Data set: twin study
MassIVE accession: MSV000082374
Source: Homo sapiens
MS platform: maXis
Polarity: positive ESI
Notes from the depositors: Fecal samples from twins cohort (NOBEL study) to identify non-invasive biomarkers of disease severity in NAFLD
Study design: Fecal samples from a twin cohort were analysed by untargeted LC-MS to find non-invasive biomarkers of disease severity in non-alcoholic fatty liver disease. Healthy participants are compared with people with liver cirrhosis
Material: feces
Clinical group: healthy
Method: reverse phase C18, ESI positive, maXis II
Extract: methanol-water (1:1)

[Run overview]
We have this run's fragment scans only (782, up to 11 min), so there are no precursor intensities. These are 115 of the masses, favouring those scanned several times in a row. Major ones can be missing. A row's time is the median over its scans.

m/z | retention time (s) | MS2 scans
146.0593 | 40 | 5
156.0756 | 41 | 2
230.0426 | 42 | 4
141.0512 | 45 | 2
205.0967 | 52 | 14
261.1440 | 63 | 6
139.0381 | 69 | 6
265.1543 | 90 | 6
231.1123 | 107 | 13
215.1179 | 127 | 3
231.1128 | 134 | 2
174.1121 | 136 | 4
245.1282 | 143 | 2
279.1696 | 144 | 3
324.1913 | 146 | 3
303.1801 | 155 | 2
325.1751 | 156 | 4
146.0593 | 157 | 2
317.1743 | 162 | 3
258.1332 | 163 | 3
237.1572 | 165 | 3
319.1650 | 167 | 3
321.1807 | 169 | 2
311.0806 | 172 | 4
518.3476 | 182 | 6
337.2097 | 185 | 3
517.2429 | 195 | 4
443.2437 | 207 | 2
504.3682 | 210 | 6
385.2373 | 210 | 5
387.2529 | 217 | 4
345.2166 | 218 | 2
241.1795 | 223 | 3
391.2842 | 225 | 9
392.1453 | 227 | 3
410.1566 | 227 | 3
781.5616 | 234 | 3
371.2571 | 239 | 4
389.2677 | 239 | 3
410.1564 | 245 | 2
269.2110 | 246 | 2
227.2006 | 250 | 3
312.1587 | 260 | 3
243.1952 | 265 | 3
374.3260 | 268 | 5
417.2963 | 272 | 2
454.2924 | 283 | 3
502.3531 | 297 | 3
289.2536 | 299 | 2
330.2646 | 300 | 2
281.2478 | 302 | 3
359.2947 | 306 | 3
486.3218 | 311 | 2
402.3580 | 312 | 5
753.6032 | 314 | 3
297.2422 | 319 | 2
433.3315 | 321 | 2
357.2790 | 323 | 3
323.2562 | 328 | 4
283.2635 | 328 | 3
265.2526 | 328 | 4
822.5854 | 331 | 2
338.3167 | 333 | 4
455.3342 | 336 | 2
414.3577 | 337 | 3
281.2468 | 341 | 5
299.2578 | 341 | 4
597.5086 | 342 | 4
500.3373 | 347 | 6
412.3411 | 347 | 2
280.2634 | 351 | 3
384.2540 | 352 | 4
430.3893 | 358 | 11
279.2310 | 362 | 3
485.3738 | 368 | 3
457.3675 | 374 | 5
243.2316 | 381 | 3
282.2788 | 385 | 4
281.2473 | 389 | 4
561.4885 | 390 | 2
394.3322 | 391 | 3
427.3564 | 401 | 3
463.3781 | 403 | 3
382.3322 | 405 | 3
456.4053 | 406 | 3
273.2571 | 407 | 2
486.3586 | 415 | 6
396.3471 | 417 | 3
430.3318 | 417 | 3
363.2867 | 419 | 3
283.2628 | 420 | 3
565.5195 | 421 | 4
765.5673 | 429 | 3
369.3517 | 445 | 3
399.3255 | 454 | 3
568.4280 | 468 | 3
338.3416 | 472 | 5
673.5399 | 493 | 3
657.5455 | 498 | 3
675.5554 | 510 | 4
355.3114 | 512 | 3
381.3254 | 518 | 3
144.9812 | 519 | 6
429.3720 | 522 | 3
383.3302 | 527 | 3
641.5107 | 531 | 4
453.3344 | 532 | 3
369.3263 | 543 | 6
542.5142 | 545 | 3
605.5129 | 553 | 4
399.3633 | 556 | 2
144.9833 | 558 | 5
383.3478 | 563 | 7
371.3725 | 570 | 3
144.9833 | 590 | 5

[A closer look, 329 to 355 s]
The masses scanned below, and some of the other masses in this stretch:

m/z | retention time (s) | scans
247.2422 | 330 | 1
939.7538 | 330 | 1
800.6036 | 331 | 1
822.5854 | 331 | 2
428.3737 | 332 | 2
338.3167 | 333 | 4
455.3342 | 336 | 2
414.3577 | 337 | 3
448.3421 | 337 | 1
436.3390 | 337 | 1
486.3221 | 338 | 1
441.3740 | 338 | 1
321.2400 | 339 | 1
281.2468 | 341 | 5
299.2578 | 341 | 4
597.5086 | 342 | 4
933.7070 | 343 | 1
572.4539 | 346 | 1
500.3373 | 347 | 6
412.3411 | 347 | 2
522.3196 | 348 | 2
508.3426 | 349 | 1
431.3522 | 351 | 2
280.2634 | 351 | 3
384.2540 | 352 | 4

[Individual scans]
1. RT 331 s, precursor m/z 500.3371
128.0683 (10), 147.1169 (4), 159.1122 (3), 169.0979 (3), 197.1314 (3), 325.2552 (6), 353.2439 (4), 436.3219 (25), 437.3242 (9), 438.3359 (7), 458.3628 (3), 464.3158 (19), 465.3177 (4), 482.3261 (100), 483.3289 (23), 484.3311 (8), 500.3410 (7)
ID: Ion formula C30H46NO5+; adduct and structure open. This scan alone may not settle the call.
Annotated peaks:
- 500.3410 = precursor
- 482.3261 = C30H44NO4+ (loss of H2O)
- 464.3158 = C30H42NO3+ (loss of 2 H2O)
- 438.3359 = C29H44NO2+ (loss of CH2O3)
- 147.1169 = C11H15+

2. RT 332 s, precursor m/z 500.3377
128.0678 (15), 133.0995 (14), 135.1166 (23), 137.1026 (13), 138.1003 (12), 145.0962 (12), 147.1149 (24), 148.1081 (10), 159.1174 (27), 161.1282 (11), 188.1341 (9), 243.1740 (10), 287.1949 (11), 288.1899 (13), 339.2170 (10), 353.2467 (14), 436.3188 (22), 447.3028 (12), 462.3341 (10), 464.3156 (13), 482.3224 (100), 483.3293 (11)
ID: Ion formula C30H46NO5+; adduct and structure open. This scan alone may not settle the call.
Annotated peaks:
- 482.3224 = C30H44NO4+ (loss of H2O)
- 464.3156 = C30H42NO3+ (loss of 2 H2O)
- 436.3188 = C29H42NO2+ (loss of CH2O2 + H2O)
- 353.2467 = C24H33O2+ (loss of C6H13NO3)
- 243.1740 = C17H23O+
- 135.1166 = C10H15+

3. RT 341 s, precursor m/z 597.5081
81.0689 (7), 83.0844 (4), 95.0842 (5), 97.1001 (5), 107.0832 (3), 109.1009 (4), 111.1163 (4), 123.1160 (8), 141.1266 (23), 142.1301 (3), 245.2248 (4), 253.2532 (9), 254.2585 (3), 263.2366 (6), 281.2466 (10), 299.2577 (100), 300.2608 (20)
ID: Ion formula C36H69O6+; adduct and structure open. Class: Fatty Acyls.
Annotated peaks:
- 299.2577 = C18H35O3+
- 281.2466 = C18H33O2+
- 263.2366 = C18H31O+
- 141.1266 = C9H17O+
- 123.1160 = C9H15+
- 97.1001 = C7H13+
- 95.0842 = C7H11+
- 83.0844 = C6H11+
- 81.0689 = C6H9+

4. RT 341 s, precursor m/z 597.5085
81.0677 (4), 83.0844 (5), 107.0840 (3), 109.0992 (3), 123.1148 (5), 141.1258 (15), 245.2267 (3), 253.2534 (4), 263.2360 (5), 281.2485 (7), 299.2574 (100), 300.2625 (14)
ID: Best ion formula, uncertain: C36H69O6+. This scan alone may not settle the call.
Annotated peaks:
- 299.2574 = C18H35O3+
- 263.2360 = C18H31O+
- 83.0844 = C6H11+

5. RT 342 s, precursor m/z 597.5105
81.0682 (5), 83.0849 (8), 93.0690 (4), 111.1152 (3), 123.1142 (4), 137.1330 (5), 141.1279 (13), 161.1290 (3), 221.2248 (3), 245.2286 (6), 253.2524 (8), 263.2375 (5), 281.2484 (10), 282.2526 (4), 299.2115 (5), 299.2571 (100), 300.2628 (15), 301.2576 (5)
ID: Best ion formula, uncertain: C36H69O6+. This scan alone may not settle the call.
Annotated peaks:
- 299.2571 = C18H35O3+
- 253.2524 = C17H33O+
- 93.0690 = C7H9+
- 83.0849 = C6H11+

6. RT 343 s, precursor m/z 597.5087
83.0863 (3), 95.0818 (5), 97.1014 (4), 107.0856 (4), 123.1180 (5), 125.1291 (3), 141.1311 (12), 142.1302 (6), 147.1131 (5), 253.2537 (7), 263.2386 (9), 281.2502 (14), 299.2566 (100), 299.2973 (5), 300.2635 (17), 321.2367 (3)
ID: Best ion formula, uncertain: C36H69O6+. This scan alone may not settle the call.
Annotated peaks:
- 299.2566 = C18H35O3+
- 107.0856 = C8H11+

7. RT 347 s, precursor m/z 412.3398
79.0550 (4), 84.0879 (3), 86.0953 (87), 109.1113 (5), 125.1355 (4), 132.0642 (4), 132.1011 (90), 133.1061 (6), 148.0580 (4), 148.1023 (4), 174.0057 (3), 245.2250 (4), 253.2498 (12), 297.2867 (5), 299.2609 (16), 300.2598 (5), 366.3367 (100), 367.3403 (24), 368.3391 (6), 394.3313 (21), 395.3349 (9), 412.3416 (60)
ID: Best ion formula, uncertain: C24H46NO4+. Class: Carboxylic acids and derivatives. This scan alone may not settle the call.
Annotated peaks:
- 412.3416 = precursor
- 394.3313 = C24H44NO3+ (loss of H2O)
- 366.3367 = C23H44NO2+ (loss of CH2O2)
- 299.2609 = C21H33N+•
- 132.1011 = C6H14NO2+
- 132.0642 = C5H10NO3+
- 86.0953 = C5H12N+

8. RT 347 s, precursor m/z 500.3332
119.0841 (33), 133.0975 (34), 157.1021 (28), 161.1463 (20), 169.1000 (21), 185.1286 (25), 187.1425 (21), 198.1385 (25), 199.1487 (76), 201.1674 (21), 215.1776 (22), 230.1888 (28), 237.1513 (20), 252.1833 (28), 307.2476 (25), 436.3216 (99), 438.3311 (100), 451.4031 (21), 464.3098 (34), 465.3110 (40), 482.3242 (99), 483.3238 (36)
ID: Best ion formula, uncertain: C28H47NNaO5+.
Annotated peaks:
- 482.3242 = C28H45NNaO4+ (loss of H2O)
- 438.3311 = C27H45NNaO2+ (loss of CH2O3)
- 307.2476 = C16H35O5+ (loss of C12H12NNa)
- 237.1513 = C17H19N+•
- 230.1888 = C16H24N+
- 215.1776 = C16H23+
- 198.1385 = C15H18+•
- 169.1000 = C13H13+
- 119.0841 = C9H11+

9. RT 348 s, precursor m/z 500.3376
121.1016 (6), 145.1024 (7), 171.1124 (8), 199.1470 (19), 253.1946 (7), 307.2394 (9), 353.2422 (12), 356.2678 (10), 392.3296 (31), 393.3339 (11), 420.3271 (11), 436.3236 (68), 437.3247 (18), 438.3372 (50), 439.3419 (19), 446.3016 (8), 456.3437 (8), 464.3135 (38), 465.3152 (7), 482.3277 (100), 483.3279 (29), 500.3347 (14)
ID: Fragments with one fitting formula: 171.1124 C8H15N2O2+. No formula scored well. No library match.

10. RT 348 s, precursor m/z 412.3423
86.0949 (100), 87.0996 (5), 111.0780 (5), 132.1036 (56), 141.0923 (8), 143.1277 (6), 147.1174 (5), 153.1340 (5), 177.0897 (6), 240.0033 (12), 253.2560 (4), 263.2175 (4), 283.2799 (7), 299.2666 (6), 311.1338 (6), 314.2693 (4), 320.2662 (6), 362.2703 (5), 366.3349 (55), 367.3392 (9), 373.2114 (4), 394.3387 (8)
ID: Ion formula C24H46NO4+; adduct and structure open. This scan alone may not settle the call. Much of the strong signal is not assigned to this ion.

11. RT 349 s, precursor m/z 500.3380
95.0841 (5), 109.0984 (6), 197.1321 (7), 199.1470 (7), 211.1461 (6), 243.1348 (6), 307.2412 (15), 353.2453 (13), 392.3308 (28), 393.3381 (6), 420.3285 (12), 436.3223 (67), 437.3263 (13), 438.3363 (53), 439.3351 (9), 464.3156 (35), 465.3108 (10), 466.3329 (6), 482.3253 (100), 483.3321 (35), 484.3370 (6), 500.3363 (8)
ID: Ion formula C30H46NO5+; adduct and structure open.
Annotated peaks:
- 500.3363 = precursor
- 483.3321 = C30H45NO4+•
- 482.3253 = C30H44NO4+ (loss of H2O)
- 464.3156 = C30H42NO3+ (loss of 2 H2O)
- 438.3363 = C29H44NO2+ (loss of CH2O3)
- 392.3308 = C28H42N+ (loss of C2H4O5)
- 353.2453 = C24H33O2+ (loss of C6H13NO3)
- 307.2412 = C23H31+ (loss of C7H15NO5)
- 199.1470 = C15H19+
- 197.1321 = C15H17+

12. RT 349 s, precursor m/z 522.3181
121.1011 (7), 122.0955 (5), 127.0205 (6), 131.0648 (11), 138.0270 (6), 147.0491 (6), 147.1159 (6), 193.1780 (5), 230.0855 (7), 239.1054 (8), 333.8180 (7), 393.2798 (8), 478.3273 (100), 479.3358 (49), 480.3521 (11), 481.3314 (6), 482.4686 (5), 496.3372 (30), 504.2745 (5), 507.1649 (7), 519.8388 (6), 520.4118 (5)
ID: Ion formula C30H45NNaO5+; adduct and structure open. Another ion of the same compound would help confirm this.

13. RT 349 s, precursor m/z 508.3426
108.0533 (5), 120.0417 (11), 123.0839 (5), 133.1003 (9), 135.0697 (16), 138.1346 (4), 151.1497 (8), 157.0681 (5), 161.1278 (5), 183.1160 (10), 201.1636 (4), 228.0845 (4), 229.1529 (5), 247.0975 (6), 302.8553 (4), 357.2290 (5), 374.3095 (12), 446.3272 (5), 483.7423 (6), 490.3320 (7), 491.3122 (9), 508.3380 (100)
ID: Mass differences fit H2O to 490.3320. Fragments with one fitting formula: 161.1278 C7H17N2O2+, 133.1003 C10H13+. No formula scored well. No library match.

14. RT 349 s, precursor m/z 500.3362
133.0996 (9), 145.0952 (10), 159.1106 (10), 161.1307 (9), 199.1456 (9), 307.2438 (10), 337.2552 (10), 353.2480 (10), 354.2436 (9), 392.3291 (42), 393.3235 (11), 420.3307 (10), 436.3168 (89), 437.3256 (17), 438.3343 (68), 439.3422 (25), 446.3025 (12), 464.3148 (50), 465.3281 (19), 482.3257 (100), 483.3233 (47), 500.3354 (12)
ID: Ion formula C30H46NO5+; adduct and structure open.
Annotated peaks:
- 500.3354 = precursor
- 482.3257 = C30H44NO4+ (loss of H2O)
- 464.3148 = C30H42NO3+ (loss of 2 H2O)
- 446.3025 = C30H40NO2+ (loss of 3 H2O)
- 439.3422 = C29H45NO2+•
- 438.3343 = C29H44NO2+ (loss of CH2O3)
- 436.3168 = C26H44O5+•
- 393.3235 = C24H43NO3+•
- 392.3291 = C28H42N+ (loss of C2H4O5)

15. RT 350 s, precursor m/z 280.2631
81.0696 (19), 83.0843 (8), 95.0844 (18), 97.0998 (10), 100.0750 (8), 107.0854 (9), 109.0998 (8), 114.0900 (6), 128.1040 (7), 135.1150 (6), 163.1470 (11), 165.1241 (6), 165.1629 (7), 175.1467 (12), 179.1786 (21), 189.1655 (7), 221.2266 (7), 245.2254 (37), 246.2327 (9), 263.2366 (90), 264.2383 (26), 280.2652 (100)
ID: Mass differences fit NH3 to 263.2366, H2O + NH3 to 245.2254. Candidate ion formulas, none certain: C18H34NO+ 0.89. The first would be C18H33NO as [M+H]+. If C18H34NO+: fragment formulas: 263.2366 C18H31O+, 245.2254 C18H29+, 179.1786 C13H23+, 165.1629 C12H21+, 163.1470 C12H19+, 114.0900 C6H12NO+, 109.0998 C8H13+, 107.0854 C8H11+, 100.0750 C5H10NO+, 95.0844 C7H11+, 83.0843 C6H11+, 81.0696 C6H9+. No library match.

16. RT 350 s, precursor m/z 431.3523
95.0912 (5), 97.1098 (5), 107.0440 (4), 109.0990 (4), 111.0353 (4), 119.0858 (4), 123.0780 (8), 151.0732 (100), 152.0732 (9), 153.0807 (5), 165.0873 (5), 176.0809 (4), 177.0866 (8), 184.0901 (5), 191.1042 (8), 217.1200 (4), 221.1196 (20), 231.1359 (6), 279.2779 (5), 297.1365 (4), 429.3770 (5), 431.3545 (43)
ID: Ion formula C28H47O3+; adduct and structure open. This scan alone may not settle the call. Much of the strong signal is not assigned to this ion.

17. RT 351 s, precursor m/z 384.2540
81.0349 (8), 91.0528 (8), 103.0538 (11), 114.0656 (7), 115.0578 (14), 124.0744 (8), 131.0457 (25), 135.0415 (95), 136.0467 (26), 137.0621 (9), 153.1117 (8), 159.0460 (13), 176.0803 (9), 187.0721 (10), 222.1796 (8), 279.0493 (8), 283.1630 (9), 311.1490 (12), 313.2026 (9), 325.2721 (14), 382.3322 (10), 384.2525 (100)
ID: Best ion formula, uncertain: C24H34NO3+. Much of the strong signal is not assigned to this ion.

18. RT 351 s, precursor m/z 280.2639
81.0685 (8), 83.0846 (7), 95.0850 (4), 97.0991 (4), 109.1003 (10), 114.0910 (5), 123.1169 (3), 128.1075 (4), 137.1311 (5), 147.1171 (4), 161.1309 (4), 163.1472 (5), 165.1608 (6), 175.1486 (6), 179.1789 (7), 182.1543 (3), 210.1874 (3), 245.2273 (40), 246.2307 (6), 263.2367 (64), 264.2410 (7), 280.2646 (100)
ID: Mass differences fit NH3 to 263.2367, H2O + NH3 to 245.2273. Fragments with one fitting formula: 163.1472 C12H19+, 123.1169 C9H15+, 114.0910 C6H12NO+, 109.1003 C8H13+, 95.0850 C7H11+, 83.0846 C6H11+. No formula scored well. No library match.

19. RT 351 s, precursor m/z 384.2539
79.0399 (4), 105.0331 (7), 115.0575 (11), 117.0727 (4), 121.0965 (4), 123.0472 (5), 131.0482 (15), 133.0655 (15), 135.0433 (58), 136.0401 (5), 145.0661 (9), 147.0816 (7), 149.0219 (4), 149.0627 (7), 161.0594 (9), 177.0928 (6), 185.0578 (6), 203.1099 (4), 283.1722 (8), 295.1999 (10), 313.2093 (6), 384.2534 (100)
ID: Best ion formula, uncertain: C24H34NO3+. Class: Benzodioxoles.
Annotated peaks:
- 384.2534 = precursor
- 161.0594 = C10H9O2+
- 149.0219 = C8H5O3+
- 135.0433 = C8H7O2+
- 131.0482 = C9H7O+
- 105.0331 = C7H5O+

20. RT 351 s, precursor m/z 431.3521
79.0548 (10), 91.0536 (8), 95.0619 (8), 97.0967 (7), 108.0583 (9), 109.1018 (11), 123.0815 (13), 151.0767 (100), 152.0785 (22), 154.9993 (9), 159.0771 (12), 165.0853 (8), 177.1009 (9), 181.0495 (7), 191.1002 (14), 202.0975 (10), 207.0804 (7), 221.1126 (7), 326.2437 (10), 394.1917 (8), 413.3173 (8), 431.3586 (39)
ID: Best ion formula, uncertain: C28H47O3+.

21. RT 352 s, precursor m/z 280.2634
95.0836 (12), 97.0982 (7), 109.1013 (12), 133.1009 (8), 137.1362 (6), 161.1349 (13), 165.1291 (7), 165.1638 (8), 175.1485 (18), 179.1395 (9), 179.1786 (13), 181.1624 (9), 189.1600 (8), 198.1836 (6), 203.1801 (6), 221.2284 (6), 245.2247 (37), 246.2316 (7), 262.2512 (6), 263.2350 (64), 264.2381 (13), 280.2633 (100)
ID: Ion formula C18H34NO+; adduct and structure open.
Annotated peaks:
- 280.2633 = precursor
- 263.2350 = C18H31O+ (loss of NH3)
- 262.2512 = C18H32N+ (loss of H2O)
- 245.2247 = C18H29+ (loss of H2O + NH3)
- 198.1836 = C12H24NO+ (loss of C6H10)
- 179.1786 = C13H23+ (loss of C5H11NO)
- 165.1638 = C12H21+ (loss of C6H13NO)
- 133.1009 = C10H13+
- 109.1013 = C8H13+ (loss of C10H21NO)

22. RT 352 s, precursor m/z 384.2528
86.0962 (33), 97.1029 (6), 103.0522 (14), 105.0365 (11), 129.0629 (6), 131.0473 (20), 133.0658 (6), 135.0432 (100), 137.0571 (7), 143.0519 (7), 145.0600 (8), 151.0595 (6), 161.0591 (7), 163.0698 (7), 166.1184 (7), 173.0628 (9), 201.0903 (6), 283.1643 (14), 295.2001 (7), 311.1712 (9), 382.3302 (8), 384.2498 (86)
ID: [M+H]+ of C24H33NO3; probably guineensine, CC(C)CNC(=O)C=CC=CCCCCCCC=Cc1ccc2c(c1)OCO2 or a near isomer. Class: Benzodioxoles.
Annotated peaks:
- 384.2498 = precursor
- 201.0903 = C13H13O2+ (loss of C11H21NO)
- 161.0591 = C10H9O2+
- 135.0432 = C8H7O2+
- 86.0962 = C5H12N+
Ranked candidates for C24H33NO3 [M+H]+:
- guineensine, CC(C)CNC(=O)C=CC=CCCCCCCC=Cc1ccc2c(c1)OCO2 (0.26)
- CCC(C)NC(=O)C=CC=CCCCCCCC=Cc1ccc2c(c1)OCO2 (0.10)
- CC(C)CCNC(=O)C=CC=CCCCCCC=Cc1ccc2c(c1)OCO2 (0.04)
- other (0.60)

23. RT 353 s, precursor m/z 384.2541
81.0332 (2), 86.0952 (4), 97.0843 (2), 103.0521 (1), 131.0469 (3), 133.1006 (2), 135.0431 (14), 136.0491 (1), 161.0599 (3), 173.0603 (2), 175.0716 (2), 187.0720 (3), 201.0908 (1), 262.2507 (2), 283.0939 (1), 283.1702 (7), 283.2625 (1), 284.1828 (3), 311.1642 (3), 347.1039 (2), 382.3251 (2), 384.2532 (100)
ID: [M+H]+ of C24H33NO3; probably guineensine, CC(C)CNC(=O)C=CC=CCCCCCCC=Cc1ccc2c(c1)OCO2 or a near isomer.

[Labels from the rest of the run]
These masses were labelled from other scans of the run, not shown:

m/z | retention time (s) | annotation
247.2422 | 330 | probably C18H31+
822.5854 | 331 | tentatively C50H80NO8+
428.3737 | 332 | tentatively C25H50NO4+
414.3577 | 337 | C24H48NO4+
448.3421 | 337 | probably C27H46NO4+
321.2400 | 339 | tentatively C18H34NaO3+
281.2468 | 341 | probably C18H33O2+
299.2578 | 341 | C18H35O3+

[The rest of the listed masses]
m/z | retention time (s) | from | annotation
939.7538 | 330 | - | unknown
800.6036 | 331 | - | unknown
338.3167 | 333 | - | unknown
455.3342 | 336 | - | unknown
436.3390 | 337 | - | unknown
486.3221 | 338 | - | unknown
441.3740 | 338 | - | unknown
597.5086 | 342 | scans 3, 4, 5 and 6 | C36H69O6+
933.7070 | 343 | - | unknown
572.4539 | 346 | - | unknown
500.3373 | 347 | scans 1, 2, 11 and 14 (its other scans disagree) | probably C30H46NO5+
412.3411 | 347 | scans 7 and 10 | tentatively C24H46NO4+
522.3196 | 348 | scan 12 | probably C30H45NNaO5+
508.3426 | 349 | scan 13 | unknown
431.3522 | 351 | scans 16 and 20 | probably C28H47O3+ (the spectrum may be mixed)
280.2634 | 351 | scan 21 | C18H34NO+
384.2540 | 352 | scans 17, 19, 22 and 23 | likely guineensine or an isomer, C24H33NO3 [M+H]+